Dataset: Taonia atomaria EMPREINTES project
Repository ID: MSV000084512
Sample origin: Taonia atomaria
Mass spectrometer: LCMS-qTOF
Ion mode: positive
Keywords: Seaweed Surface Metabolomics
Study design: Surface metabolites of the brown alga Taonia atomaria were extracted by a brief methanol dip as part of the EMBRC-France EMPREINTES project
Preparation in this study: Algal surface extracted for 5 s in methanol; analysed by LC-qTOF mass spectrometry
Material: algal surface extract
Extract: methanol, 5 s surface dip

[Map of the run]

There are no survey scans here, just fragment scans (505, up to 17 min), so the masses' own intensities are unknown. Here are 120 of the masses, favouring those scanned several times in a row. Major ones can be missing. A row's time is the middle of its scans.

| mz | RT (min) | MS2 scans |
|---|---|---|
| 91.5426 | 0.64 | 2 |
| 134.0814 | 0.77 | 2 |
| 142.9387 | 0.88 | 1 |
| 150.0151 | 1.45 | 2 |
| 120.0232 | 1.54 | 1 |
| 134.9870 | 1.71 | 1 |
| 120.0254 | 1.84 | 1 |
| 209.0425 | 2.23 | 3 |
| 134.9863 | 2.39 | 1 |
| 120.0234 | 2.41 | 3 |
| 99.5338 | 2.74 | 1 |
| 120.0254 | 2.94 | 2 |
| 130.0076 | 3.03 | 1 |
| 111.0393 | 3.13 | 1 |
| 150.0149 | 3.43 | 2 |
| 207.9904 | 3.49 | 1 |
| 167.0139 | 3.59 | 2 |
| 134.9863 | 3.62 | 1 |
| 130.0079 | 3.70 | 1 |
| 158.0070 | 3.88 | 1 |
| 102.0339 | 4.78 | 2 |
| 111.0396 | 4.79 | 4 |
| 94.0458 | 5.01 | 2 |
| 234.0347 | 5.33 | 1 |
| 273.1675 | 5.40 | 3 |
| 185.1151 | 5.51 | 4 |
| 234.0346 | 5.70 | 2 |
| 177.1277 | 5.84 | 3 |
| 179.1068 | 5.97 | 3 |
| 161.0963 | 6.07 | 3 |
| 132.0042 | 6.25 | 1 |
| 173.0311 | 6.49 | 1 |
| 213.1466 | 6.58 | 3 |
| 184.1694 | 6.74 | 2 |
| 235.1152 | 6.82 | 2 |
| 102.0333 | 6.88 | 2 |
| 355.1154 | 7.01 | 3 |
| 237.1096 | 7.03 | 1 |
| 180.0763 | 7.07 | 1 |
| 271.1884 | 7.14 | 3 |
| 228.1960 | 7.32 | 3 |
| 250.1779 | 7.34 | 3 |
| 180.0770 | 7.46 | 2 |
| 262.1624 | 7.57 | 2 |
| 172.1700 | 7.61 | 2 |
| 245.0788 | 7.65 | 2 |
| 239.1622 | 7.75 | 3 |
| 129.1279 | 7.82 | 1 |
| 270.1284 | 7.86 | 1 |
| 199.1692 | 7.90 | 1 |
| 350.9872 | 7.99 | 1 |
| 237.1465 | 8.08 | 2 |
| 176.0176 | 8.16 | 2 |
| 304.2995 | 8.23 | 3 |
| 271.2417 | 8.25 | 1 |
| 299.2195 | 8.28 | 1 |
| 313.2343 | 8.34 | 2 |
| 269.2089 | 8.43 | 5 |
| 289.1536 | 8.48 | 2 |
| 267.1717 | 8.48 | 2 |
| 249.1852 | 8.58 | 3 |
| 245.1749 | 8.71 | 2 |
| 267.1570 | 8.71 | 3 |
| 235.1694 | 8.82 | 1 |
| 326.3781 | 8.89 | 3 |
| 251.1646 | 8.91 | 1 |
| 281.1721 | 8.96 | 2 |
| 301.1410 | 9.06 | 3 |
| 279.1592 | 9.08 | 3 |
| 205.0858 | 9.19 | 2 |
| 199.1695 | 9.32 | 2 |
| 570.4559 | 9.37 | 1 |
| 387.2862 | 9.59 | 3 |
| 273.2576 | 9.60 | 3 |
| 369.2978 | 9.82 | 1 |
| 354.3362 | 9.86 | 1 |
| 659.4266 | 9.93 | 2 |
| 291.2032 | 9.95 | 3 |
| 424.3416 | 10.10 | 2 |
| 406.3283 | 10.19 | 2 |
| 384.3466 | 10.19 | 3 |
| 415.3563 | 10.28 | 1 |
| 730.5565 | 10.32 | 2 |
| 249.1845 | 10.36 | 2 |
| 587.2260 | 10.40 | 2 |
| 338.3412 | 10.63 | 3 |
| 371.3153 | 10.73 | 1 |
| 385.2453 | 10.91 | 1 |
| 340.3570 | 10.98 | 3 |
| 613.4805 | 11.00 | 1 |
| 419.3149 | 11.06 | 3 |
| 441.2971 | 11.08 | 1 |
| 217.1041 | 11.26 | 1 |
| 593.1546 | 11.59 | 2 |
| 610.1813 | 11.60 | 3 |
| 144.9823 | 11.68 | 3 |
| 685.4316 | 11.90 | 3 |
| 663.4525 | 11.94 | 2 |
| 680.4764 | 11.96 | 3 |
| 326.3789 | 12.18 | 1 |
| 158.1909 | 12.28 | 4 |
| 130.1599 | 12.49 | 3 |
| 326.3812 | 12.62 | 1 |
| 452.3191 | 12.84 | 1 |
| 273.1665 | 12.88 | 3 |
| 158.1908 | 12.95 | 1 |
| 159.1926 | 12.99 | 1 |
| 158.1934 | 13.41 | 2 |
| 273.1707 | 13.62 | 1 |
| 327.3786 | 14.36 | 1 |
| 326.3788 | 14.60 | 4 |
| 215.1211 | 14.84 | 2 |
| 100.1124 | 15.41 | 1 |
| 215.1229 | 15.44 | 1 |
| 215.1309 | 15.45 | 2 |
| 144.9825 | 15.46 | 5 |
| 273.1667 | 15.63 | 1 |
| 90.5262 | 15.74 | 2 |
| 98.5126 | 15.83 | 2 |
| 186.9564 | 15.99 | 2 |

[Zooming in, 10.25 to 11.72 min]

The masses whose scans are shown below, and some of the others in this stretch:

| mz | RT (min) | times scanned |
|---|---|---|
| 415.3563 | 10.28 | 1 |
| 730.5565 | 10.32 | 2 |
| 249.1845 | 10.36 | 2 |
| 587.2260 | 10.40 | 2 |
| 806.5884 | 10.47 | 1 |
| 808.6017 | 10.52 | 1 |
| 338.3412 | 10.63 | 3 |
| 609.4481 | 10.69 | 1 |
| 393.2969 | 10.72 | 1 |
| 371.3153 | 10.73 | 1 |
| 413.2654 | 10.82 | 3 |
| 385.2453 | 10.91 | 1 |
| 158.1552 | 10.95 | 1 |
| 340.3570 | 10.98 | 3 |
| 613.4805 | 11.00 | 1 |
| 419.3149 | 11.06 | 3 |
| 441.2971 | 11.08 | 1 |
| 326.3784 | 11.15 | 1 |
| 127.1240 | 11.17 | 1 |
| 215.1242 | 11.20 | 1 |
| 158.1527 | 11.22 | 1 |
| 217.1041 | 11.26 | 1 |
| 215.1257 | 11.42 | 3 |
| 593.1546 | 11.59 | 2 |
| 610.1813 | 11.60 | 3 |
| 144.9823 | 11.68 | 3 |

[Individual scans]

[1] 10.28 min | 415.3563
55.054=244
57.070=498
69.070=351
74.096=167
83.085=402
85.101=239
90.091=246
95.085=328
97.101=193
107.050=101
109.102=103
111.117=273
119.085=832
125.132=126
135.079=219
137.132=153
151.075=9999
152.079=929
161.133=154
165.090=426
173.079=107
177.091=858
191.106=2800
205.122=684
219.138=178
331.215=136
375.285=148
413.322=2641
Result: Ion formula probably C28H47O2+. A better scan would help confirm this. Confidence 0.78.
Annotated peaks:
  205.122 = C13H17O2+
  191.106 = C12H15O2+
  177.091 = C11H13O2+
  165.090 = C10H13O2+
  151.075 = C9H11O2+
  119.085 = C9H11+
  83.085 = C6H11+
  57.070 = C4H9+
Ranked candidates for C28H46O2 [M+H]+:
  dehydro-gamma-tocopherol, Cc1c(O)cc2c(c1C)OC(C)(CCCC(C)CCCC(C)CCCC(C)C)C=C2, p=0.10
  CC(=CCC1=C(C)C(=O)C(C)=CC1=O)CCCC(C)CCCC(C)CCCC(C)C, p=0.06
  CC(=CCC1=C(C)C(=O)C=C(C)C1=O)CCCC(C)CCCC(C)CCCC(C)C, p=0.06
  CC(=CCCC1(C)CCc2cc(O)c(C)c(C)c2O1)CCCC(C)CCCC(C)C, p=0.05
  CC(C)=CCCC(C)CCCC(C)CCCC1(C)CCc2cc(O)c(C)c(C)c2O1, p=0.04
  none of these, p=0.69

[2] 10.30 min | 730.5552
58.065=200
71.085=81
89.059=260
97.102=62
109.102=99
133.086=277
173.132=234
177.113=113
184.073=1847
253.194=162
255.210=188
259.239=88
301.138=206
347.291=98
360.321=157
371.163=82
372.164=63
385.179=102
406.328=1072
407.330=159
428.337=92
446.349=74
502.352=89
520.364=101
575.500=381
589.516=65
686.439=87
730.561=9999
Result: Small ions: 109.102 C8H13+, 89.059 C4H9O2+, 58.065 C3H8N+.

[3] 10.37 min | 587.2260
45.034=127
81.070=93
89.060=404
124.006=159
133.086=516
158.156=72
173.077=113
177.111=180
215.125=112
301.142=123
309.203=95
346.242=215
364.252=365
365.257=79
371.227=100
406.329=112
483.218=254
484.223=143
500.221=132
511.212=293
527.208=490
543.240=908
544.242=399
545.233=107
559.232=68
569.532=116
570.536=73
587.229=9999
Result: Mass differences fit CO2 to 543.240, C2H4O2 to 527.208. Small ions: 89.060 C4H9O2+, 81.070 C6H9+, 45.034 C2H5O+. Commonly read as 89.060 (polyethylene glycol unit), though other structures fit.

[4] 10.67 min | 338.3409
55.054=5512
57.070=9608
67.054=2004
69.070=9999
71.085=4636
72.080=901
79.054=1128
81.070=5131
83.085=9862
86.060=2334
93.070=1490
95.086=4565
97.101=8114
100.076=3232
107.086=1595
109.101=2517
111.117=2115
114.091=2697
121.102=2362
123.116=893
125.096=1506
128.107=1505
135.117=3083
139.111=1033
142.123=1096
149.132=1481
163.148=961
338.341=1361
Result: C22H44NO+; most likely C22H43NO as [M+H]+. No structure assigned. Confidence 0.89. Likely class: Fatty Acyls.
Annotated peaks:
  338.341 = precursor
  163.148 = C12H19+
  149.132 = C11H17+
  142.123 = C8H16NO+
  139.111 = C9H15O+
  135.117 = C10H15+
  128.107 = C7H14NO+
  125.096 = C8H13O+
  123.116 = C9H15+
  121.102 = C9H13+
  114.091 = C6H12NO+
  111.117 = C8H15+
  109.101 = C8H13+
  107.086 = C8H11+
  100.076 = C5H10NO+
  97.101 = C7H13+
  95.086 = C7H11+
  93.070 = C7H9+
  86.060 = C4H8NO+
  83.085 = C6H11+
  81.070 = C6H9+
  79.054 = C6H7+
  72.080 = C4H10N+
  71.085 = C5H11+
  69.070 = C5H9+
  67.054 = C5H7+
  57.070 = C4H9+
  55.054 = C4H7+

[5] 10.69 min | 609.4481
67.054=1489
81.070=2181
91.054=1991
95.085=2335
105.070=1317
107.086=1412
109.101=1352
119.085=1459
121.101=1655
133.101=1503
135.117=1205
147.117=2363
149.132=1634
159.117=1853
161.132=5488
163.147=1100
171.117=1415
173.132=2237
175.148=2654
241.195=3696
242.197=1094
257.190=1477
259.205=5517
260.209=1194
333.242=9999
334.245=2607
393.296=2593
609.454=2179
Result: Ion formula probably C39H61O5+.
Annotated peaks:
  609.454 = precursor
  333.242 = C21H33O3+
  259.205 = C18H27O+
  257.190 = C18H25O+
  241.195 = C18H25+
  175.148 = C13H19+
  173.132 = C13H17+
  171.117 = C13H15+
  163.147 = C12H19+
  161.132 = C12H17+
  159.117 = C12H15+
  149.132 = C11H17+
  147.117 = C11H15+
  135.117 = C10H15+
  133.101 = C10H13+
  121.101 = C9H13+
  119.085 = C9H11+
  109.101 = C8H13+
  107.086 = C8H11+
  105.070 = C8H9+
  95.085 = C7H11+
  91.054 = C7H7+
  81.070 = C6H9+
  67.054 = C5H7+

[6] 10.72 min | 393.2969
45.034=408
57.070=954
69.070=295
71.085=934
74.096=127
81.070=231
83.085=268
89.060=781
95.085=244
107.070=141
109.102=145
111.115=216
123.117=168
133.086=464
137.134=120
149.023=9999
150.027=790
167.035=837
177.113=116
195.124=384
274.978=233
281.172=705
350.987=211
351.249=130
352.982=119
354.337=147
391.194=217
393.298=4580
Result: C22H42NaO4+; most likely C22H42O4 as [M+Na]+. No structure assigned.

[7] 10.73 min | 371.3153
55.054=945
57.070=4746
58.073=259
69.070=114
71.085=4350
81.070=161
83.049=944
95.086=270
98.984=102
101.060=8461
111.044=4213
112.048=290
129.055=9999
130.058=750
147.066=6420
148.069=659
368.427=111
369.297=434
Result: Appears at about the same time as scan 6, and the two masses fit one molecule, C22H42O4, as [M+Na]+ there and [M+H]+ here. [M+H]+ of Di(2-ethylhexyl) adipate (C22H42O4); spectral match. C(CC)(CCCC)COC(=O)CCCCC(=O)OCC(CC)CCCC.
Annotated peaks:
  147.066 = C6H11O4+
  129.055 = C6H9O3+
  111.044 = C6H7O2+
  101.060 = C5H9O2+
  83.049 = C5H7O+
  71.085 = C5H11+
  57.070 = C4H9+ (piece *CCCC)
  55.054 = C4H7+

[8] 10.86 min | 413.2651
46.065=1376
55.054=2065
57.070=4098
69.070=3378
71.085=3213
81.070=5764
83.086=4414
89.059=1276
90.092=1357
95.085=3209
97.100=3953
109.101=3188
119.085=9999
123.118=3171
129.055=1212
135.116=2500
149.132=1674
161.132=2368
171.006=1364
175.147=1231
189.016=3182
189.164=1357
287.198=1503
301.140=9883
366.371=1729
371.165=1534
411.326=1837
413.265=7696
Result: C24H38NaO4+; most likely C24H38O4 as [M+Na]+. No structure assigned. Confidence 0.93. Likely class: Benzene and substituted derivatives. A better scan would help confirm this.
Annotated peaks:
  413.265 = precursor
  301.140 = C16H22NaO4+
  287.198 = C17H28NaO2+
  189.164 = C14H21+
  189.016 = C8H6NaO4+
  161.132 = C12H17+
  149.132 = C11H17+
  129.055 = C6H9O3+
  123.118 = C9H15+
  119.085 = C9H11+
  109.101 = C8H13+
  97.100 = C7H13+
  95.085 = C7H11+
  83.086 = C6H11+
  81.070 = C6H9+
  71.085 = C5H11+
  69.070 = C5H9+
  57.070 = C4H9+
  55.054 = C4H7+
Ranked candidates for C24H38O4 [M+Na]+:
  Dioctyl Phthalate, CCCCCCCCOC(=O)c1ccccc1C(=O)OCCCCCCCC, p=0.25
  Diisooctyl phthalate, CC(C)CCCCCOC(=O)c1ccccc1C(=O)OCCCCCC(C)C, p=0.10
  Bis(2-ethylhexyl) terephthalate, CCCCC(CC)COC(=O)c1ccc(C(=O)OCC(CC)CCCC)cc1, p=0.08
  bis(2-ethylhexyl) benzene-1,3-dicarboxylate, CCCCC(CC)COC(=O)c1cccc(C(=O)OCC(CC)CCCC)c1, p=0.07
  none of these, p=0.50

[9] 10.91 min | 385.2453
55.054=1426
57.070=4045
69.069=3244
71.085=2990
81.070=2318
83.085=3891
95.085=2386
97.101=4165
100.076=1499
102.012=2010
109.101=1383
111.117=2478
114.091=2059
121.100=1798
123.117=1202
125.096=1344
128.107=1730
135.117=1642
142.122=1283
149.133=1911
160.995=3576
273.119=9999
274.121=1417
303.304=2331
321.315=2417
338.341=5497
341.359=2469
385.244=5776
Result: Small ions: 149.133 C11H17+, 135.117 C10H15+, 123.117 C9H15+, 111.117 C8H15+, 109.101 C8H13+, 97.101 C7H13+, 95.085 C7H11+, 83.085 C6H11+, 81.070 C6H9+, 71.085 C5H11+, 69.069 C5H9+, 57.070 C4H9+, 55.054 C4H7+.

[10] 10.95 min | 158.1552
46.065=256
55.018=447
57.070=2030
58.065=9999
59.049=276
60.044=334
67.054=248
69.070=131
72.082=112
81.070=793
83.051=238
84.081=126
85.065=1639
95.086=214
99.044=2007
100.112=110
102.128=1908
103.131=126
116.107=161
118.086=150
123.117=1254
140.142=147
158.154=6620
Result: Small ions: 102.128 C6H16N+, 58.065 C3H8N+, 57.070 C4H9+.

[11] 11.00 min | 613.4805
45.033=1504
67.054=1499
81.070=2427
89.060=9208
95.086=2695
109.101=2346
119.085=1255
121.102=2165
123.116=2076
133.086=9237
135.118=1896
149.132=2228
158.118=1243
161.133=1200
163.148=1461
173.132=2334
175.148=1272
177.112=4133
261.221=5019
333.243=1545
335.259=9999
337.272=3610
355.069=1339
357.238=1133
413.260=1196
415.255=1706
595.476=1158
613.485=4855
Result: Ion formula probably C39H65O5+.
Annotated peaks:
  613.485 = precursor
  595.476 = C39H63O4+ (loss of H2O)
  337.272 = C21H37O3+
  335.259 = C21H35O3+
  333.243 = C21H33O3+
  261.221 = C18H29O+
  175.148 = C13H19+
  173.132 = C13H17+
  163.148 = C12H19+
  161.133 = C12H17+
  149.132 = C11H17+
  135.118 = C10H15+
  123.116 = C9H15+
  121.102 = C9H13+
  119.085 = C9H11+
  109.101 = C8H13+
  95.086 = C7H11+
  81.070 = C6H9+
  67.054 = C5H7+
  45.033 = C2H5O+

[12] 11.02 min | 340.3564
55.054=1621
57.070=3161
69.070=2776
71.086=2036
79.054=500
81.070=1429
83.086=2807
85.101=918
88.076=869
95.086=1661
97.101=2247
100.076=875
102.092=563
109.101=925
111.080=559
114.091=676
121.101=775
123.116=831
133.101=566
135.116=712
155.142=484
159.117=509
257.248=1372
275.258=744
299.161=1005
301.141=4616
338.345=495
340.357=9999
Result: C22H46NO+; most likely C22H45NO as [M+H]+. No structure assigned. A better scan would help confirm this. Confidence 0.74.
Annotated peaks:
  340.357 = precursor
  135.116 = C10H15+
  123.116 = C9H15+
  121.101 = C9H13+
  114.091 = C6H12NO+
  111.080 = C7H11O+
  109.101 = C8H13+
  102.092 = C5H12NO+
  100.076 = C5H10NO+
  97.101 = C7H13+
  95.086 = C7H11+
  88.076 = C4H10NO+
  85.101 = C6H13+
  83.086 = C6H11+
  81.070 = C6H9+
  79.054 = C6H7+
  71.086 = C5H11+
  69.070 = C5H9+
  57.070 = C4H9+
  55.054 = C4H7+

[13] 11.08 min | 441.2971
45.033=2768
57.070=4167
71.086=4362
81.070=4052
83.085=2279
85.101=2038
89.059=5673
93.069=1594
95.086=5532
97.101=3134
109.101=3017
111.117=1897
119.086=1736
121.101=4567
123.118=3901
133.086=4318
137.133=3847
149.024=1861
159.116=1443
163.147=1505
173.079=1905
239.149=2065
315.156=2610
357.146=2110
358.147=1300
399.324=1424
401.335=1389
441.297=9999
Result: [M+Na]+ of C26H42O4; a weak lead is Diisononyl phthalate, CC(C)CCCCCCOC(=O)c1ccccc1C(=O)OCCCCCCC(C)C or something close to it. Confidence 0.52. Likely class: Benzene and substituted derivatives. This ion alone may not settle the call.
Annotated peaks:
  441.297 = precursor
  315.156 = C17H24NaO4+
  173.079 = C6H14NaO4+
  149.024 = C8H5O3+
  137.133 = C10H17+
  123.118 = C9H15+
  121.101 = C9H13+
  119.086 = C9H11+
  111.117 = C8H15+
  109.101 = C8H13+
  97.101 = C7H13+
  95.086 = C7H11+
  93.069 = C7H9+
  85.101 = C6H13+
  83.085 = C6H11+
  81.070 = C6H9+
  71.086 = C5H11+
  57.070 = C4H9+
  45.033 = C2H5O+

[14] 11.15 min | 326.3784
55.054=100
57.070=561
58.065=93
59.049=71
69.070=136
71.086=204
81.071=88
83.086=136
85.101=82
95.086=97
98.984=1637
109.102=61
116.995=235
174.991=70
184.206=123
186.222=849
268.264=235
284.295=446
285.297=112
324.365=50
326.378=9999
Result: Small ions: 95.086 C7H11+, 85.101 C6H13+, 83.086 C6H11+, 81.071 C6H9+, 71.086 C5H11+, 69.070 C5H9+, 58.065 C3H8N+, 57.070 C4H9+, 55.054 C4H7+.

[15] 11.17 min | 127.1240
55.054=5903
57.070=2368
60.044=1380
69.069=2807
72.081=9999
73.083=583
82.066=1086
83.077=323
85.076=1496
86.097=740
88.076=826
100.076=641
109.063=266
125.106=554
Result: C7H15N2+; most likely C7H14N2 as [M+H]+. No structure assigned. Confidence 0.87.
Annotated peaks:
  86.097 = C5H12N+ (loss of C2H3N)
  85.076 = C4H9N2+ (loss of C3H6)
  82.066 = C5H8N+ (loss of C2H7N)
  72.081 = C4H10N+ (loss of C3H5N)
  69.069 = C5H9+ (loss of C2H6N2)
  57.070 = C4H9+ (loss of C3H6N2)
  55.054 = C4H7+ (loss of C3H8N2)

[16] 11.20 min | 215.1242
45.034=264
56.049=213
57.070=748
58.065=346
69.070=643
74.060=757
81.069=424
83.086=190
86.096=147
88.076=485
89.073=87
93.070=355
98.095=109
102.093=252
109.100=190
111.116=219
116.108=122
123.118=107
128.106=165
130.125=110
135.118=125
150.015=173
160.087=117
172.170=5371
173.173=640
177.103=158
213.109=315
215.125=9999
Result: Small ions: 57.070 C4H9+.

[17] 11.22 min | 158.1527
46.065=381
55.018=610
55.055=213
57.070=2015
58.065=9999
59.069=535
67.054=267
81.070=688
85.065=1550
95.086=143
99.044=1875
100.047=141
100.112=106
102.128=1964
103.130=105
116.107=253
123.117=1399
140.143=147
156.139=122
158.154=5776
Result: [M+H]+ of C9H19NO; best candidate, uncertain: 2,2,6,6-Tetramethyl-4-piperidinol, CC1(C)CC(O)CC(C)(C)N1. A better scan would help confirm this. Confidence 0.53.
Annotated peaks:
  158.154 = precursor
  123.117 = C9H15+ (loss of H2O + NH3)
  102.128 = C6H16N+ (loss of C3H4O)
  85.065 = C5H9O+ (loss of C4H11N)
  81.070 = C6H9+
  58.065 = C3H8N+
  57.070 = C4H9+
  55.018 = C3H3O+
Ranked candidates for C9H19NO [M+H]+:
  2,2,6,6-Tetramethyl-4-piperidinol, CC1(C)CC(O)CC(C)(C)N1, p=0.53
  none of these, p=0.47

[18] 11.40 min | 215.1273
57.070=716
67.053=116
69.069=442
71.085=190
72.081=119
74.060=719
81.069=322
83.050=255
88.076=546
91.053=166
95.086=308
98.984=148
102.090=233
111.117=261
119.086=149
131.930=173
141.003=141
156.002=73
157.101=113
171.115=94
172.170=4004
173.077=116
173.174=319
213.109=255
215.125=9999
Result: Small ions: 111.117 C8H15+, 95.086 C7H11+, 83.050 C5H7O+, 69.069 C5H9+, 57.070 C4H9+.

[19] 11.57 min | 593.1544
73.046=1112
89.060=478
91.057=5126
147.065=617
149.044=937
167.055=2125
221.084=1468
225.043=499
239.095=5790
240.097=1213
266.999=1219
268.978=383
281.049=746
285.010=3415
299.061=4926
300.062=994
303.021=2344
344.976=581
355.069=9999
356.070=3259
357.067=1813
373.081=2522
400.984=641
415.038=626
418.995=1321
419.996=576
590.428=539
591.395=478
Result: Likely siloxane background ion. Confidence 0.95.

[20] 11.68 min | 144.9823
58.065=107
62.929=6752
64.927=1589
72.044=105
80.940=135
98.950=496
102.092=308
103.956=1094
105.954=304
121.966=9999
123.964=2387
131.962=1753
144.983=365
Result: Likely inorganic or metal-containing ion. Confidence 0.80.

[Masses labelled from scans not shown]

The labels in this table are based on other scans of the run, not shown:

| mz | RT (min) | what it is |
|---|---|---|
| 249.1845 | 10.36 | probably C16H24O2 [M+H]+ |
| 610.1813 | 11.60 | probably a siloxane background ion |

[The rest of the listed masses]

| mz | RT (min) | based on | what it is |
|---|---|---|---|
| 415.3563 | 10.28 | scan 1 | tentatively C28H47O2+ |
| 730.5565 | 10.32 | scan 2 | unknown |
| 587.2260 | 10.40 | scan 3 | unknown |
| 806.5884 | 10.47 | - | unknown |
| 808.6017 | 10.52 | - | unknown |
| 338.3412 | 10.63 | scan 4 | probably C22H43NO [M+H]+ |
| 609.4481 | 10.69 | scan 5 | tentatively C39H61O5+ |
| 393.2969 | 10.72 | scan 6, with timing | probably [M+Na]+ of the molecule that gives 371.3153 (putatively Di(2-ethylhexyl) adipate), usually a lab contaminant |
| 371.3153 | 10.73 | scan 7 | putatively Di(2-ethylhexyl) adipate, C22H42O4 [M+H]+, usually a lab contaminant |
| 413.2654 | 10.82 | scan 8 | probably C24H38O4 [M+Na]+ |
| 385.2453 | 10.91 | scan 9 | unknown |
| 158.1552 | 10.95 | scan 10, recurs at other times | unknown (perhaps background, or a peak's tail) |
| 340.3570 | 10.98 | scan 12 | probably C22H45NO [M+H]+ |
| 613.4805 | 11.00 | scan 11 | tentatively C39H65O5+ |
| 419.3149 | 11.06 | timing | probably [M+H]+ of the molecule that gives 441.2971 (tentatively Diisononyl phthalate or an isomer), usually a lab contaminant |
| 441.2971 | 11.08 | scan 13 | tentatively Diisononyl phthalate or an isomer, C26H42O4 [M+Na]+, usually a lab contaminant |
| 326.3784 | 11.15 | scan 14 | unknown |
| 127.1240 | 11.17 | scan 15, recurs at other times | probably C7H14N2 [M+H]+ (perhaps background, or a peak's tail) |
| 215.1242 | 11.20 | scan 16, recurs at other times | unknown (perhaps background, or a peak's tail) |
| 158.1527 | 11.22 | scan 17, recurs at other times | tentatively 2,2,6,6-Tetramethyl-4-piperidinol, C9H19NO [M+H]+, usually a lab contaminant (perhaps background, or a peak's tail) |
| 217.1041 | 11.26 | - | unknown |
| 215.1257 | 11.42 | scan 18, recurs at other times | unknown (perhaps background, or a peak's tail) |
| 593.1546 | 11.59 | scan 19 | probably a siloxane background ion |
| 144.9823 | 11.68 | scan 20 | probably an inorganic or metal-containing ion |

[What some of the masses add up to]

- At 10.73 min, 2 masses probably come from one molecule, putatively Di(2-ethylhexyl) adipate (C22H42O4), usually a lab contaminant: 371.3153 [M+H]+ and 393.2969 [M+Na]+.
- At 11.08 min, 2 masses probably come from one molecule, tentatively Diisononyl phthalate or an isomer (C26H42O4), usually a lab contaminant: 441.2971 [M+Na]+ and 419.3149 [M+H]+.